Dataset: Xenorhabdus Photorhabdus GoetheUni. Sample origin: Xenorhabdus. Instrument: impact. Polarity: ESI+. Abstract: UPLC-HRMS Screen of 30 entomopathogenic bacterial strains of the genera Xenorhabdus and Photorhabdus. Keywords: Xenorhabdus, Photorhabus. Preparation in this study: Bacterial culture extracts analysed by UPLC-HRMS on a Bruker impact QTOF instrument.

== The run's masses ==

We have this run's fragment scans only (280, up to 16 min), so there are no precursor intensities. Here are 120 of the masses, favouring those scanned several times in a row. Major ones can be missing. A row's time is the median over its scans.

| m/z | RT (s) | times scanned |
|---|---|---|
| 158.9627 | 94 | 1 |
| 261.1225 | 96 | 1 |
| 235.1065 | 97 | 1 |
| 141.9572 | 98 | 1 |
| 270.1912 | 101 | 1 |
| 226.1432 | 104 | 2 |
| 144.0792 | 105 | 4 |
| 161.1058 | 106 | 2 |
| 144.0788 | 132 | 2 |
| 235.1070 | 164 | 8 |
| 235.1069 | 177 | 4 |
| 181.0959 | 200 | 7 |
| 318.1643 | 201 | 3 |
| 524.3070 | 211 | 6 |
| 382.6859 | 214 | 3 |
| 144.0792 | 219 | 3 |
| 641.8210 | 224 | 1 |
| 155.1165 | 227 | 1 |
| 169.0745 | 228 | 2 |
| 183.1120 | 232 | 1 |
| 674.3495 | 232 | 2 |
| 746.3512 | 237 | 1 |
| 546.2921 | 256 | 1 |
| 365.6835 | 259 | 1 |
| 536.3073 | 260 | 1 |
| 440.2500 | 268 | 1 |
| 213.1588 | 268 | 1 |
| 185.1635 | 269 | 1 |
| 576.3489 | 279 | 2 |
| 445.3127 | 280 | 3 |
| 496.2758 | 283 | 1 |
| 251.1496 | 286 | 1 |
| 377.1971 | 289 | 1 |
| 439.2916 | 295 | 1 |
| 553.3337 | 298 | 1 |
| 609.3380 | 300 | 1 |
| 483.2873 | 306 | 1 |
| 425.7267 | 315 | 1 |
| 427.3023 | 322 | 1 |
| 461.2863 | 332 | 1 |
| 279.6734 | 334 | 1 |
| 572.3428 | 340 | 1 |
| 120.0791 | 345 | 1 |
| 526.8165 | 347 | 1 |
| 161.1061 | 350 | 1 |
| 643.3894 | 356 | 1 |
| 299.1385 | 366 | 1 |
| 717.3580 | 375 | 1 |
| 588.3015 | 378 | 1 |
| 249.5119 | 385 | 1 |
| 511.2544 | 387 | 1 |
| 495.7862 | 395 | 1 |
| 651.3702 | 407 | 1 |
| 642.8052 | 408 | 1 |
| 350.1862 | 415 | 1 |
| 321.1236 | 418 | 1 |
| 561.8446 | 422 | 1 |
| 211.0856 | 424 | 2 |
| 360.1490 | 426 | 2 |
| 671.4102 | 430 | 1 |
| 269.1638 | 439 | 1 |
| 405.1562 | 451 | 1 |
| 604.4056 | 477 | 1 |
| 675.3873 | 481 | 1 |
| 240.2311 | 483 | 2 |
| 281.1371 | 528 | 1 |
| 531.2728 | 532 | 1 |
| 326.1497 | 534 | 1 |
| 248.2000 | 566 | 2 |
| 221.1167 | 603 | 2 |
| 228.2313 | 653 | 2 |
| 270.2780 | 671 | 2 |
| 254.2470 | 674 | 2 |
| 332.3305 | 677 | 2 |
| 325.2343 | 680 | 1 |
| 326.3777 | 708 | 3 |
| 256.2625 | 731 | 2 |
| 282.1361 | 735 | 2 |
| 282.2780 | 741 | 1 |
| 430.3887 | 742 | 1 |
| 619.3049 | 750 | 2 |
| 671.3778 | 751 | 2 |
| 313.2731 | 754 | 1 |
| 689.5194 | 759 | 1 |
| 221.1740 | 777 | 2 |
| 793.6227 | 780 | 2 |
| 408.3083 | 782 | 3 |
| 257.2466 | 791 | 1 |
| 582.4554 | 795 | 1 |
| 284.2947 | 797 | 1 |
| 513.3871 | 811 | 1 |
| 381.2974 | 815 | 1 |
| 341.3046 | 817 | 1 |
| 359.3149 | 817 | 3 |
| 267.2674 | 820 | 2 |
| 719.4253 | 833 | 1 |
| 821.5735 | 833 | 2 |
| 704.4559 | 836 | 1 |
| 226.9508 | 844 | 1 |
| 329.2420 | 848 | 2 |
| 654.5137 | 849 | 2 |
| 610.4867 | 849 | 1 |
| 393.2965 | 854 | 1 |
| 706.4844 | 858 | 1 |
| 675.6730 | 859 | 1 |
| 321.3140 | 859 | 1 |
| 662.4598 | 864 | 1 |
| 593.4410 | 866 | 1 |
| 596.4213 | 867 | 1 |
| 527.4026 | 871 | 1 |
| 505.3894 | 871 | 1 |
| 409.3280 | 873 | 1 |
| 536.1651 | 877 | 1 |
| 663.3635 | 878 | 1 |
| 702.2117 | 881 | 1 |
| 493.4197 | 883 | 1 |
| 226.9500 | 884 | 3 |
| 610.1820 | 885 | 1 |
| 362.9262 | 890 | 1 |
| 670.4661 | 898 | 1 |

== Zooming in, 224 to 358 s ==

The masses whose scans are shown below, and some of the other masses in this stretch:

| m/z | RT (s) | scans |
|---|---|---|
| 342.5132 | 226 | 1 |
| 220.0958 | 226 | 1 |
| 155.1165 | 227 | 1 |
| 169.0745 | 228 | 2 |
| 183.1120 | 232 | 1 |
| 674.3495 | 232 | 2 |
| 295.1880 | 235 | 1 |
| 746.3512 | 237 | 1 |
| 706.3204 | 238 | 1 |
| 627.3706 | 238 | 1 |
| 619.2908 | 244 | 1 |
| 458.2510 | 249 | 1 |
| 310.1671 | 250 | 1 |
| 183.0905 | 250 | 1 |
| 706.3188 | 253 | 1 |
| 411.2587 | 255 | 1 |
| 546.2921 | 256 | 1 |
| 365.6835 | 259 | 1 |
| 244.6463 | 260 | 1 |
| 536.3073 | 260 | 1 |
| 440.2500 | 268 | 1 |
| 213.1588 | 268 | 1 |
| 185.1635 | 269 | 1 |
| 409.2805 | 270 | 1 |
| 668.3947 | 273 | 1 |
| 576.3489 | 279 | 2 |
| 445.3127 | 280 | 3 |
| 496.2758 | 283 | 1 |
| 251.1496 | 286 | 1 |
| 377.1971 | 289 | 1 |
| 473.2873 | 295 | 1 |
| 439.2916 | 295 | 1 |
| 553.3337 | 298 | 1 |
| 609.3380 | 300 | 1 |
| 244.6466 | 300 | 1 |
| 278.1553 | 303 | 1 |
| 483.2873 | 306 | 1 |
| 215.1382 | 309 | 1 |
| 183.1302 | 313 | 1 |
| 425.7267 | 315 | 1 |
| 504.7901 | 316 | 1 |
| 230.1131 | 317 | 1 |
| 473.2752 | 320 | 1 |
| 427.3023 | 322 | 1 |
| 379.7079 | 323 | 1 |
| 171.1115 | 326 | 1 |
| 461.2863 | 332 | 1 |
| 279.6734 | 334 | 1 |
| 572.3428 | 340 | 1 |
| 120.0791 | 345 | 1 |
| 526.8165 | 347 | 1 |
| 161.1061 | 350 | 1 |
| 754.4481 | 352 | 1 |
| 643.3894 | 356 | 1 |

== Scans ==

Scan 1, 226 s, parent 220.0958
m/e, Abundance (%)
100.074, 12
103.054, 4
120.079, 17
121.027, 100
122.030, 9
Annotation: Ion formula probably C12H14NO3+.
Peak formulas, by exact mass: 100.074: C5H10NO+ (loss of C7H4O2); 103.054: C8H7+ (loss of C4H7NO3); 120.079: C8H10N+ (loss of C4H4O3); 121.027: C7H5O2+ (loss of C5H9NO)

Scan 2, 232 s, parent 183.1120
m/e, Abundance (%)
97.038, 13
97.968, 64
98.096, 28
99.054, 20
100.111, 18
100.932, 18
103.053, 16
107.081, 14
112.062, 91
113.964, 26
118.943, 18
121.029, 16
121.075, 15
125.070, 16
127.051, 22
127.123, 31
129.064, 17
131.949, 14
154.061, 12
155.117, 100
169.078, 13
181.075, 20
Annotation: Ion formula probably C9H15N2O2+.
Peak formulas, by exact mass: 97.038: C4H5N2O+ (loss of C5H10O); 98.096: C6H12N+ (loss of C3H3NO2); 99.054: C4H7N2O+ (loss of C5H8O); 100.111: C6H14N+ (loss of C3HNO2); 103.053: C8H7+; 107.081: C3H11N2O2+ (loss of C6H4); 121.075: C7H9N2+ (loss of C2H6O2); 125.070: C6H9N2O+ (loss of C3H6O); 127.123: C7H15N2+ (loss of C2O2); 129.064: C5H9N2O2+ (loss of C4H6); 155.117: C8H15N2O+ (loss of CO)

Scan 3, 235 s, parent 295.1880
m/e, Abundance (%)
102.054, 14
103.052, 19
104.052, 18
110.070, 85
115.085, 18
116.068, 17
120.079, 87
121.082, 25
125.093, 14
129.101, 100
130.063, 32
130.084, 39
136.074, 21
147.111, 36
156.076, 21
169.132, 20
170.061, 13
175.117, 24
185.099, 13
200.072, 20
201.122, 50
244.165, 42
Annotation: By mass alone: 116.068 C5H10NO2+, 115.085 C5H11N2O+, 102.054 C4H8NO2+.

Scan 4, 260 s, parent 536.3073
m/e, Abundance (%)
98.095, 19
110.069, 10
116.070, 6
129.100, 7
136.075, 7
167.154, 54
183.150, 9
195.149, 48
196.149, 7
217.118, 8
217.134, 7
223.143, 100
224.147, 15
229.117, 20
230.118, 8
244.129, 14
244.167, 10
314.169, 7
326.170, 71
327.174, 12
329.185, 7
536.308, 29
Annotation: Ion formula probably C26H42N5O7+. The call may need more than this one scan.
Peak formulas, by exact mass: 98.095: C6H12N+; 110.069: C5H8N3+; 116.070: C5H10NO2+; 129.100: C6H13N2O+; 136.075: C8H10NO+; 167.154: C10H19N2+; 195.149: C11H19N2O+; 217.134: C13H17N2O+; 223.143: C12H19N2O2+; 229.117: C10H17N2O4+; 244.167: C16H22NO+; 536.308: precursor

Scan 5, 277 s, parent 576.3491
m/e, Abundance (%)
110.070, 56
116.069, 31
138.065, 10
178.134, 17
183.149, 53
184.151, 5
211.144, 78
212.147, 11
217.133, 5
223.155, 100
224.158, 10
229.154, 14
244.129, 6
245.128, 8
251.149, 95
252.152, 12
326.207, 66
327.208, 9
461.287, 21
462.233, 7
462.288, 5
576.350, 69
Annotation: C28H46N7O6+; most likely C28H45N7O6 as [M+H]+. No structure assigned.
Ranked candidates for C28H45N7O6 [M+H]+: CC(C)CC(NC(=O)C1CCCN1C(=O)C(CC(C)C)NC(=O)C(N)Cc1cnc[nH]1)C(=O)N1CCCC1C(=O)O: 0.13; CCC(C)C(NC(=O)C1CCCN1C(=O)C(NC(=O)C(N)Cc1cnc[nH]1)C(C)CC)C(=O)N1CCCC1C(=O)O (in silico): 0.04; CCC(C)C(NC(=O)C(N)Cc1cnc[nH]1)C(=O)N1CCCC1C(=O)NC(CC(C)C)C(=O)N1CCCC1C(=O)O (in silico): 0.03; not listed: 0.80
Peak formulas, by exact mass: 110.070: C5H8N3+; 138.065: C6H8N3O+; 183.149: C10H19N2O+; 217.133: C13H17N2O+; 462.233: C22H32N5O6+ (loss of C6H14N2); 576.350: precursor

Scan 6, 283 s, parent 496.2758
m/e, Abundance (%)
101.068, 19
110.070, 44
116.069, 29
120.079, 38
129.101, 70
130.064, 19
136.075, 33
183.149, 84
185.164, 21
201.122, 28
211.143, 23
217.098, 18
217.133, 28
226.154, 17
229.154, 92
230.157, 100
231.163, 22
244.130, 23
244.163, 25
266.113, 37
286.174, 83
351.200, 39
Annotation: C23H38N5O7+; most likely C23H37N5O7 as [M+H]+. No structure assigned. A better scan would help confirm this.
Ranked candidates for C23H37N5O7 [M+H]+: CCC(C)C(NC(=O)C1CCCN1C(=O)CNC(=O)C1CCC(=O)N1)C(=O)NC(C(=O)O)C(C)C (in silico): 0.12; CC(C)CC(NC(=O)C1CCCN1C(=O)CNC(=O)C1CCC(=O)N1)C(=O)NC(C(=O)O)C(C)C (in silico): 0.03; not listed: 0.85
Peak formulas, by exact mass: 110.070: C5H8N3+; 116.069: C5H10NO2+; 120.079: C8H10N+; 129.101: C6H13N2O+; 130.064: C9H8N+; 136.075: C8H10NO+; 183.149: C10H19N2O+; 185.164: C10H21N2O+; 201.122: C9H17N2O3+; 211.143: C11H19N2O2+; 217.098: C17H13+; 217.133: C13H17N2O+; 226.154: C11H20N3O2+; 230.157: C9H20N5O2+; 244.130: C15H18NO2+; 244.163: C11H22N3O3+

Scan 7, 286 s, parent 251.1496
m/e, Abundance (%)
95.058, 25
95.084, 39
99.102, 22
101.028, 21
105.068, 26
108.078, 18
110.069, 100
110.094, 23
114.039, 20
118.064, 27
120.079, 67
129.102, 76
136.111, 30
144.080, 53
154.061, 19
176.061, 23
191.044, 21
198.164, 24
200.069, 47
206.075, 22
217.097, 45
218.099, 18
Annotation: By mass alone: 136.111 C9H14N+. Formula candidates: C12H19N4O2+ 0.16.

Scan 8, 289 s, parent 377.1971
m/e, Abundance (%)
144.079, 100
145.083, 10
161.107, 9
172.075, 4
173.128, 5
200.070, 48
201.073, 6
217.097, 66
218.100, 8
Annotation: Ion formula probably C22H25N4O2+.
Peak formulas, by exact mass: 144.079: C10H10N+; 161.107: C10H13N2+; 172.075: C11H10NO+; 173.128: C8H17N2O2+; 200.070: C12H10NO2+ (loss of C10H15N3)

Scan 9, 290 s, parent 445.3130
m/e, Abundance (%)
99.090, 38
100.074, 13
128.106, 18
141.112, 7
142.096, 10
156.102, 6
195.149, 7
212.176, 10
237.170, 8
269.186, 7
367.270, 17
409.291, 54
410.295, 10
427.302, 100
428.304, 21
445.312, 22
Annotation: Composition C20H41N6O5+; not identified further. Another ion of the same compound would help confirm this.
Peak formulas, by exact mass: 99.090: C5H11N2+; 100.074: C5H10NO+; 128.106: C7H14NO+; 141.112: C6H13N4+; 142.096: C6H12N3O+; 156.102: C8H14NO2+; 195.149: C11H19N2O+; 237.170: C12H21N4O+; 367.270: C19H35N4O3+ (loss of CH6N2O2); 409.291: C20H37N6O3+ (loss of 2 H2O); 427.302: C20H39N6O4+ (loss of H2O); 445.312: precursor

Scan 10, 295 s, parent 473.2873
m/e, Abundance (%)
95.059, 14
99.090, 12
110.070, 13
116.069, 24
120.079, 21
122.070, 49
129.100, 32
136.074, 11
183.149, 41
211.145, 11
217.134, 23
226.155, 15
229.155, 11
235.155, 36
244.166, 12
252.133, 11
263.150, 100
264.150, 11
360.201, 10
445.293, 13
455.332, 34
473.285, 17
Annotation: Precursor loses CO to 445.293. By mass alone: 116.069 C5H10NO2+, 99.090 C5H11N2+.

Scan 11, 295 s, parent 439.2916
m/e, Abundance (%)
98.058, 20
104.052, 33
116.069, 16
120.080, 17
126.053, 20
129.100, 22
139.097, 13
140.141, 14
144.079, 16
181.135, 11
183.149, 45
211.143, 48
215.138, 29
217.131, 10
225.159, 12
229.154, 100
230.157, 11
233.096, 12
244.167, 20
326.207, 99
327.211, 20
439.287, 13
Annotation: C22H39N4O5+; most likely C22H38N4O5 as [M+H]+. No structure assigned. A better scan would help confirm this.
Peak formulas, by exact mass: 98.058: C5H8NO+; 116.069: C5H10NO2+; 120.080: C8H10N+; 126.053: C6H8NO2+; 129.100: C6H13N2O+; 139.097: C6H11N4+; 140.141: C9H18N+; 144.079: C10H10N+; 183.149: C10H19N2O+; 211.143: C11H19N2O2+; 215.138: C10H19N2O3+; 217.131: C13H17N2O+; 225.159: C12H21N2O2+; 233.096: C17H13O+; 244.167: C16H22NO+ (loss of C6H17N3O4); 439.287: precursor

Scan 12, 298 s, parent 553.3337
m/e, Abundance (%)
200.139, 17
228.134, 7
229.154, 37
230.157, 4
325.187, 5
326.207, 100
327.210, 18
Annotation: [M+H]+ of C26H44N6O7; a weak lead is CCC(C)C(NC(=O)C(N)CC(N)=O)C(=O)N1CCCC1C(=O)N1CCCC1C(=O)NC(CC(C)C)C(=O)O or something close to it. A better scan would help confirm this.
Ranked candidates for C26H44N6O7 [M+H]+: CCC(C)C(NC(=O)C(N)CC(N)=O)C(=O)N1CCCC1C(=O)N1CCCC1C(=O)NC(CC(C)C)C(=O)O: 0.28; CCC(C)C(NC(=O)C1CCCN1C(=O)C1CCCN1C(=O)C(NC(=O)C(N)CC(N)=O)C(C)CC)C(=O)O (in silico): 0.08; not listed: 0.64
Peak formulas, by exact mass: 325.187: C15H25N4O4+

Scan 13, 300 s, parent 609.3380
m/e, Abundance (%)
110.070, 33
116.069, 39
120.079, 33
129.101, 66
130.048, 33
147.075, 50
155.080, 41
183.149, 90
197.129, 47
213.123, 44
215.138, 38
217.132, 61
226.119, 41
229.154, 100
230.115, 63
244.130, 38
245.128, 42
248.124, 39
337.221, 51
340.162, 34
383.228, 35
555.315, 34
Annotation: By mass alone: 116.069 C5H10NO2+.

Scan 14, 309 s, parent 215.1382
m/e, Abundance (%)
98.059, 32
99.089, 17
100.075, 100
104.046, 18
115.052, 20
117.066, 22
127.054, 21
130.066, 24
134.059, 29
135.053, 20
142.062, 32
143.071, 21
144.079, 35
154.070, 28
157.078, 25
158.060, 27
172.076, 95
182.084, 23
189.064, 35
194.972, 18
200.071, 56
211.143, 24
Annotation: By mass alone: 99.089 C5H11N2+.

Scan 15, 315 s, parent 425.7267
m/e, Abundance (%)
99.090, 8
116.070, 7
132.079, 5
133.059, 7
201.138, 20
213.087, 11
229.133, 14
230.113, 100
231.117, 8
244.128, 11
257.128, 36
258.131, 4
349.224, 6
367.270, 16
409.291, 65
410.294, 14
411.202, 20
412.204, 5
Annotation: By mass alone: 116.070 C5H10NO2+, 99.090 C5H11N2+.

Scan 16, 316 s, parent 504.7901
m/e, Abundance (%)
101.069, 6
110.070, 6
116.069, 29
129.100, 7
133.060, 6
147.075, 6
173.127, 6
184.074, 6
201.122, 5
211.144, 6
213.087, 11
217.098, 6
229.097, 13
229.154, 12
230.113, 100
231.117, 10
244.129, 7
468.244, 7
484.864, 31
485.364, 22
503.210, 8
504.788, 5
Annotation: By mass alone: 116.069 C5H10NO2+, 101.069 C4H9N2O+.

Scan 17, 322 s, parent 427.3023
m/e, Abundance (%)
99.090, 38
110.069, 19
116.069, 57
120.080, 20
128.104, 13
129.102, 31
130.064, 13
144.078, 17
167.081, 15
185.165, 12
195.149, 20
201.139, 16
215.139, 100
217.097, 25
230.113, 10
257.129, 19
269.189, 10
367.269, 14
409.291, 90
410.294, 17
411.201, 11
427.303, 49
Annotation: [M+H]+ of C20H38N6O4; a weak lead is leupeptin, CC(=O)NC(CC(C)C)C(=O)NC(CC(C)C)C(=O)NC(C=O)CCCNC(=N)N or something close to it.
Peak formulas, by exact mass: 99.090: C5H11N2+; 110.069: C5H8N3+; 116.069: C5H10NO2+; 120.080: C8H10N+; 129.102: C6H13N2O+; 130.064: C9H8N+; 144.078: C10H10N+; 167.081: C8H11N2O2+; 185.165: C10H21N2O+; 195.149: C11H19N2O+; 201.139: C13H17N2+; 367.269: C19H35N4O3+ (loss of CH4N2O); 409.291: C20H37N6O3+ (loss of H2O); 427.303: precursor

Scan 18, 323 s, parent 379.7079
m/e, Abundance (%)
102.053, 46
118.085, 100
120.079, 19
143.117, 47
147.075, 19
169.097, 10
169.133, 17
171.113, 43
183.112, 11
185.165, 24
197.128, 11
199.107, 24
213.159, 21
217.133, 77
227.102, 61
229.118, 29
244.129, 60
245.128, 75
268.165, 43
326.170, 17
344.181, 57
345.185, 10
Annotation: By mass alone: 118.085 C5H12NO2+, 102.053 C4H8NO2+.

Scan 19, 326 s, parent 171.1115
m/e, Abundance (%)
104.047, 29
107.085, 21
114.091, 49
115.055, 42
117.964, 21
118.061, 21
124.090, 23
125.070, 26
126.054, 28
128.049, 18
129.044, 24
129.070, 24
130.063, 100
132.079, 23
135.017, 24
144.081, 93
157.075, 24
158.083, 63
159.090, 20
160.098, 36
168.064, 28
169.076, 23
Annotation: Precursor loses C2H7N to 126.054, C2H6O to 125.070.

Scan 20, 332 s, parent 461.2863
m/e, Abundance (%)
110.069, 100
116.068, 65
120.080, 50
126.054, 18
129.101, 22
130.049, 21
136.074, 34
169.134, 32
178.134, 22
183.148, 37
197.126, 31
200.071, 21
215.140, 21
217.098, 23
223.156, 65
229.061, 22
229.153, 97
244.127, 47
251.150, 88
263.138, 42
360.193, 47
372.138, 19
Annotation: By mass alone: 169.134 C9H17N2O+, 116.068 C5H10NO2+.

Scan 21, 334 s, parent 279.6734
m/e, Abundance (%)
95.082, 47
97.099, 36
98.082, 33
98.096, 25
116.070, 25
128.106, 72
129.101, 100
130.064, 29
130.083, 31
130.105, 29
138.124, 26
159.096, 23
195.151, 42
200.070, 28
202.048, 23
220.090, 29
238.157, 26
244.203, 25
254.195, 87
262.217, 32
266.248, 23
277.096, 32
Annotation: Unknown.

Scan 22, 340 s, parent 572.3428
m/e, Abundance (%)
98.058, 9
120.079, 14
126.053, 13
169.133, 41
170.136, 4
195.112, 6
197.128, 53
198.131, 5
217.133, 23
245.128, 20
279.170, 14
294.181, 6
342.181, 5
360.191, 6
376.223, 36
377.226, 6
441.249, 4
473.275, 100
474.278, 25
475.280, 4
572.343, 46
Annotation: [M+H]+ of C30H45N5O6; a weak lead is CC(C)CC(NC(=O)C(Cc1ccccc1)NC(=O)C1CCCN1C(=O)C1CCCN1C(=O)C(N)C(C)C)C(=O)O or something close to it. Class: Polypeptides.
Peak formulas, by exact mass: 98.058: C5H8NO+; 120.079: C8H10N+; 126.053: C6H8NO2+; 169.133: C9H17N2O+; 195.112: C10H15N2O2+; 197.128: C10H17N2O2+; 217.133: C13H17N2O+; 342.181: C19H24N3O3+; 360.191: C19H26N3O4+; 473.275: C25H37N4O5+ (loss of C5H9NO); 572.343: precursor

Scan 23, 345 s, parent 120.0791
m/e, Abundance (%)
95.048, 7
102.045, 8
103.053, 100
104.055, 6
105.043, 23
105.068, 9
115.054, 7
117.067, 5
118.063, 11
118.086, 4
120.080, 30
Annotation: Ion formula probably C8H10N+. Possibly formed in the source.
Peak formulas, by exact mass: 103.053: C8H7+ (loss of NH3); 120.080: precursor

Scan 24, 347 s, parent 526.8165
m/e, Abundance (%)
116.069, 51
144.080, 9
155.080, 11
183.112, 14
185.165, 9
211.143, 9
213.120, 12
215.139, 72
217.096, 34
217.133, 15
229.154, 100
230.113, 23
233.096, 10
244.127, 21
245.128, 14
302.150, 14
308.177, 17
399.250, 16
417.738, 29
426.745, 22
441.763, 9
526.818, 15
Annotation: By mass alone: 116.069 C5H10NO2+.

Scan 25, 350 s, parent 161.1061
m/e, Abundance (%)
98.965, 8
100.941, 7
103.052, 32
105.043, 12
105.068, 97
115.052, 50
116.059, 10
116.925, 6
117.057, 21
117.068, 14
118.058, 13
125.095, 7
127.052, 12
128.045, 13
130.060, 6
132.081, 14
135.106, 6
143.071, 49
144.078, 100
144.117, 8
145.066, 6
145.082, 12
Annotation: C10H13N2+; most likely C10H12N2 as [M+H]+. No structure assigned. A better scan would help confirm this.
Ranked candidates for C10H12N2 [M+H]+: Anatabine, C1=CCC(c2cccnc2)NC1: 0.06; Tryptamine, NCCc1c[nH]c2ccccc12: 0.05; 2-(1H-indol-2-yl)ethanamine, NCCc1cc2ccccc2[nH]1: 0.03; not listed: 0.86
Peak formulas, by exact mass: 103.052: C8H7+ (loss of C2H6N2); 105.043: C6H5N2+ (loss of C4H8); 105.068: C8H9+ (loss of C2H4N2); 115.052: C9H7+ (loss of CH6N2); 117.068: C9H9+ (loss of CH4N2); 132.081: C9H10N+ (loss of CH3N); 144.078: C10H10N+ (loss of NH3)

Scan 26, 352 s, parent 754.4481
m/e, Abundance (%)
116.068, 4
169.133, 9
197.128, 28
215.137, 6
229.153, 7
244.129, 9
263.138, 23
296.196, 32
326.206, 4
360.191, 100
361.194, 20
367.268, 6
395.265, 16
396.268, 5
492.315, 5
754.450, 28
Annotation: C39H60N7O8+; most likely C39H59N7O8 as [M+H]+. No structure assigned.
Ranked candidates for C39H59N7O8 [M+H]+: CC(C)C(N)C(=O)N1CCCC1C(=O)NC(C(=O)NC(C(=O)N1CCCC1C(=O)N1CCCC1C(=O)NC(Cc1ccccc1)C(=O)O)C(C)C)C(C)C (in silico): 0.12; not listed: 0.88
Peak formulas, by exact mass: 169.133: C9H17N2O+; 197.128: C10H17N2O2+; 215.137: C10H19N2O3+; 229.153: C11H21N2O3+; 754.450: precursor

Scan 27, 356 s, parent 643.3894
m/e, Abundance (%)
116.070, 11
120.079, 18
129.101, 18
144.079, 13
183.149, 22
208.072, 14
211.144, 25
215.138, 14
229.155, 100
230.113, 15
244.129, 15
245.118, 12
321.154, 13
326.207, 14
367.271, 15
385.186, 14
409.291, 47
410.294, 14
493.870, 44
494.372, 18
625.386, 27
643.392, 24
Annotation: By mass alone: 116.070 C5H10NO2+.

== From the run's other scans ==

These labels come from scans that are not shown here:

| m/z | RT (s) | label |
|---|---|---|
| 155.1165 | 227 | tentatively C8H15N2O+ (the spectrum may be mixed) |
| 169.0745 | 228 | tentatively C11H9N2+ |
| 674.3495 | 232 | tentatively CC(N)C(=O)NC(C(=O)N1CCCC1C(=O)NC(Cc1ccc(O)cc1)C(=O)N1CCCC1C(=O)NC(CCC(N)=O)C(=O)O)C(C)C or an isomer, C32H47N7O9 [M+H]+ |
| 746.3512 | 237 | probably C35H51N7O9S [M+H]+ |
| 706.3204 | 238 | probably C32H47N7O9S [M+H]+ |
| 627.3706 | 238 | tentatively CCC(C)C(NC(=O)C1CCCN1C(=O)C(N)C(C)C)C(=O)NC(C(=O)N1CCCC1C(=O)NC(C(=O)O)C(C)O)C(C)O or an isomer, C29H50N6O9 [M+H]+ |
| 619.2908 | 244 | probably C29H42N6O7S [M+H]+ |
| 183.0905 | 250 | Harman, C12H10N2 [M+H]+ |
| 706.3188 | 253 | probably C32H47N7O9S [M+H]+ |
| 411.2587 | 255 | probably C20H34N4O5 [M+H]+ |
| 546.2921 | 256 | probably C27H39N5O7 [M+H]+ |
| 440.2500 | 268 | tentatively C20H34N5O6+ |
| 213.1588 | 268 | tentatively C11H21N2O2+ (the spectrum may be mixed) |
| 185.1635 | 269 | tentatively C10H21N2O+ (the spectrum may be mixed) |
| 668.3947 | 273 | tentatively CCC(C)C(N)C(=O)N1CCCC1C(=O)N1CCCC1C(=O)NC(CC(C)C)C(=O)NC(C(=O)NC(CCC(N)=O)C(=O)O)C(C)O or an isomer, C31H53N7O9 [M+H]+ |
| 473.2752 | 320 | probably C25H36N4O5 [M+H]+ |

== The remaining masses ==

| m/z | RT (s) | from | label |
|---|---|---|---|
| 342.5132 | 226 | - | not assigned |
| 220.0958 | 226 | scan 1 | tentatively C12H14NO3+ |
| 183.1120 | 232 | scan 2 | tentatively C9H15N2O2+ |
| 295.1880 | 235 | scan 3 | not assigned |
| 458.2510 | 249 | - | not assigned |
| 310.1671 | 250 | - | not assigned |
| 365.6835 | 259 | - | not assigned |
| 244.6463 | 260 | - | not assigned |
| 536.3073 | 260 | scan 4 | tentatively C26H42N5O7+ |
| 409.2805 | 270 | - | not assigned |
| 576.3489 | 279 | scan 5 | probably C28H45N7O6 [M+H]+ |
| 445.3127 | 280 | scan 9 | probably C20H41N6O5+ |
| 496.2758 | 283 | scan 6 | probably C23H37N5O7 [M+H]+ |
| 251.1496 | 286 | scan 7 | not assigned |
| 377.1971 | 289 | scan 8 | tentatively C22H25N4O2+ |
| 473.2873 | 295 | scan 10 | not assigned |
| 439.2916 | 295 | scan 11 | probably C22H38N4O5 [M+H]+ |
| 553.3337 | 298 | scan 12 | tentatively CCC(C)C(NC(=O)C(N)CC(N)=O)C(=O)N1CCCC1C(=O)N1CCCC1C(=O)NC(CC(C)C)C(=O)O or an isomer, C26H44N6O7 [M+H]+ |
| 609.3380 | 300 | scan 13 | not assigned |
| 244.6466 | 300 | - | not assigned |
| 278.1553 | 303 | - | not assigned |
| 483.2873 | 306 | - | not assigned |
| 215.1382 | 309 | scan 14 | not assigned |
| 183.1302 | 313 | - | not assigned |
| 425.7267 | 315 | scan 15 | not assigned |
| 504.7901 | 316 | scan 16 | not assigned |
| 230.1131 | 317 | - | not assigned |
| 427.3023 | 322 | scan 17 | tentatively leupeptin or an isomer, C20H38N6O4 [M+H]+ |
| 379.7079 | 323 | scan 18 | not assigned |
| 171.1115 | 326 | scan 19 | not assigned |
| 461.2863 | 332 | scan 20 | not assigned |
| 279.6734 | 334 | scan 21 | not assigned |
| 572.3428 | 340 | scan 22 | tentatively CC(C)CC(NC(=O)C(Cc1ccccc1)NC(=O)C1CCCN1C(=O)C1CCCN1C(=O)C(N)C(C)C)C(=O)O or an isomer, C30H45N5O6 [M+H]+ |
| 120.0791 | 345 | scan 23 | tentatively C8H10N+ |
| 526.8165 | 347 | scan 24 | not assigned |
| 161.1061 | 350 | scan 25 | probably C10H12N2 [M+H]+ |
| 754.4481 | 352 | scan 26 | probably C39H59N7O8 [M+H]+ |
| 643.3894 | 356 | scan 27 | not assigned |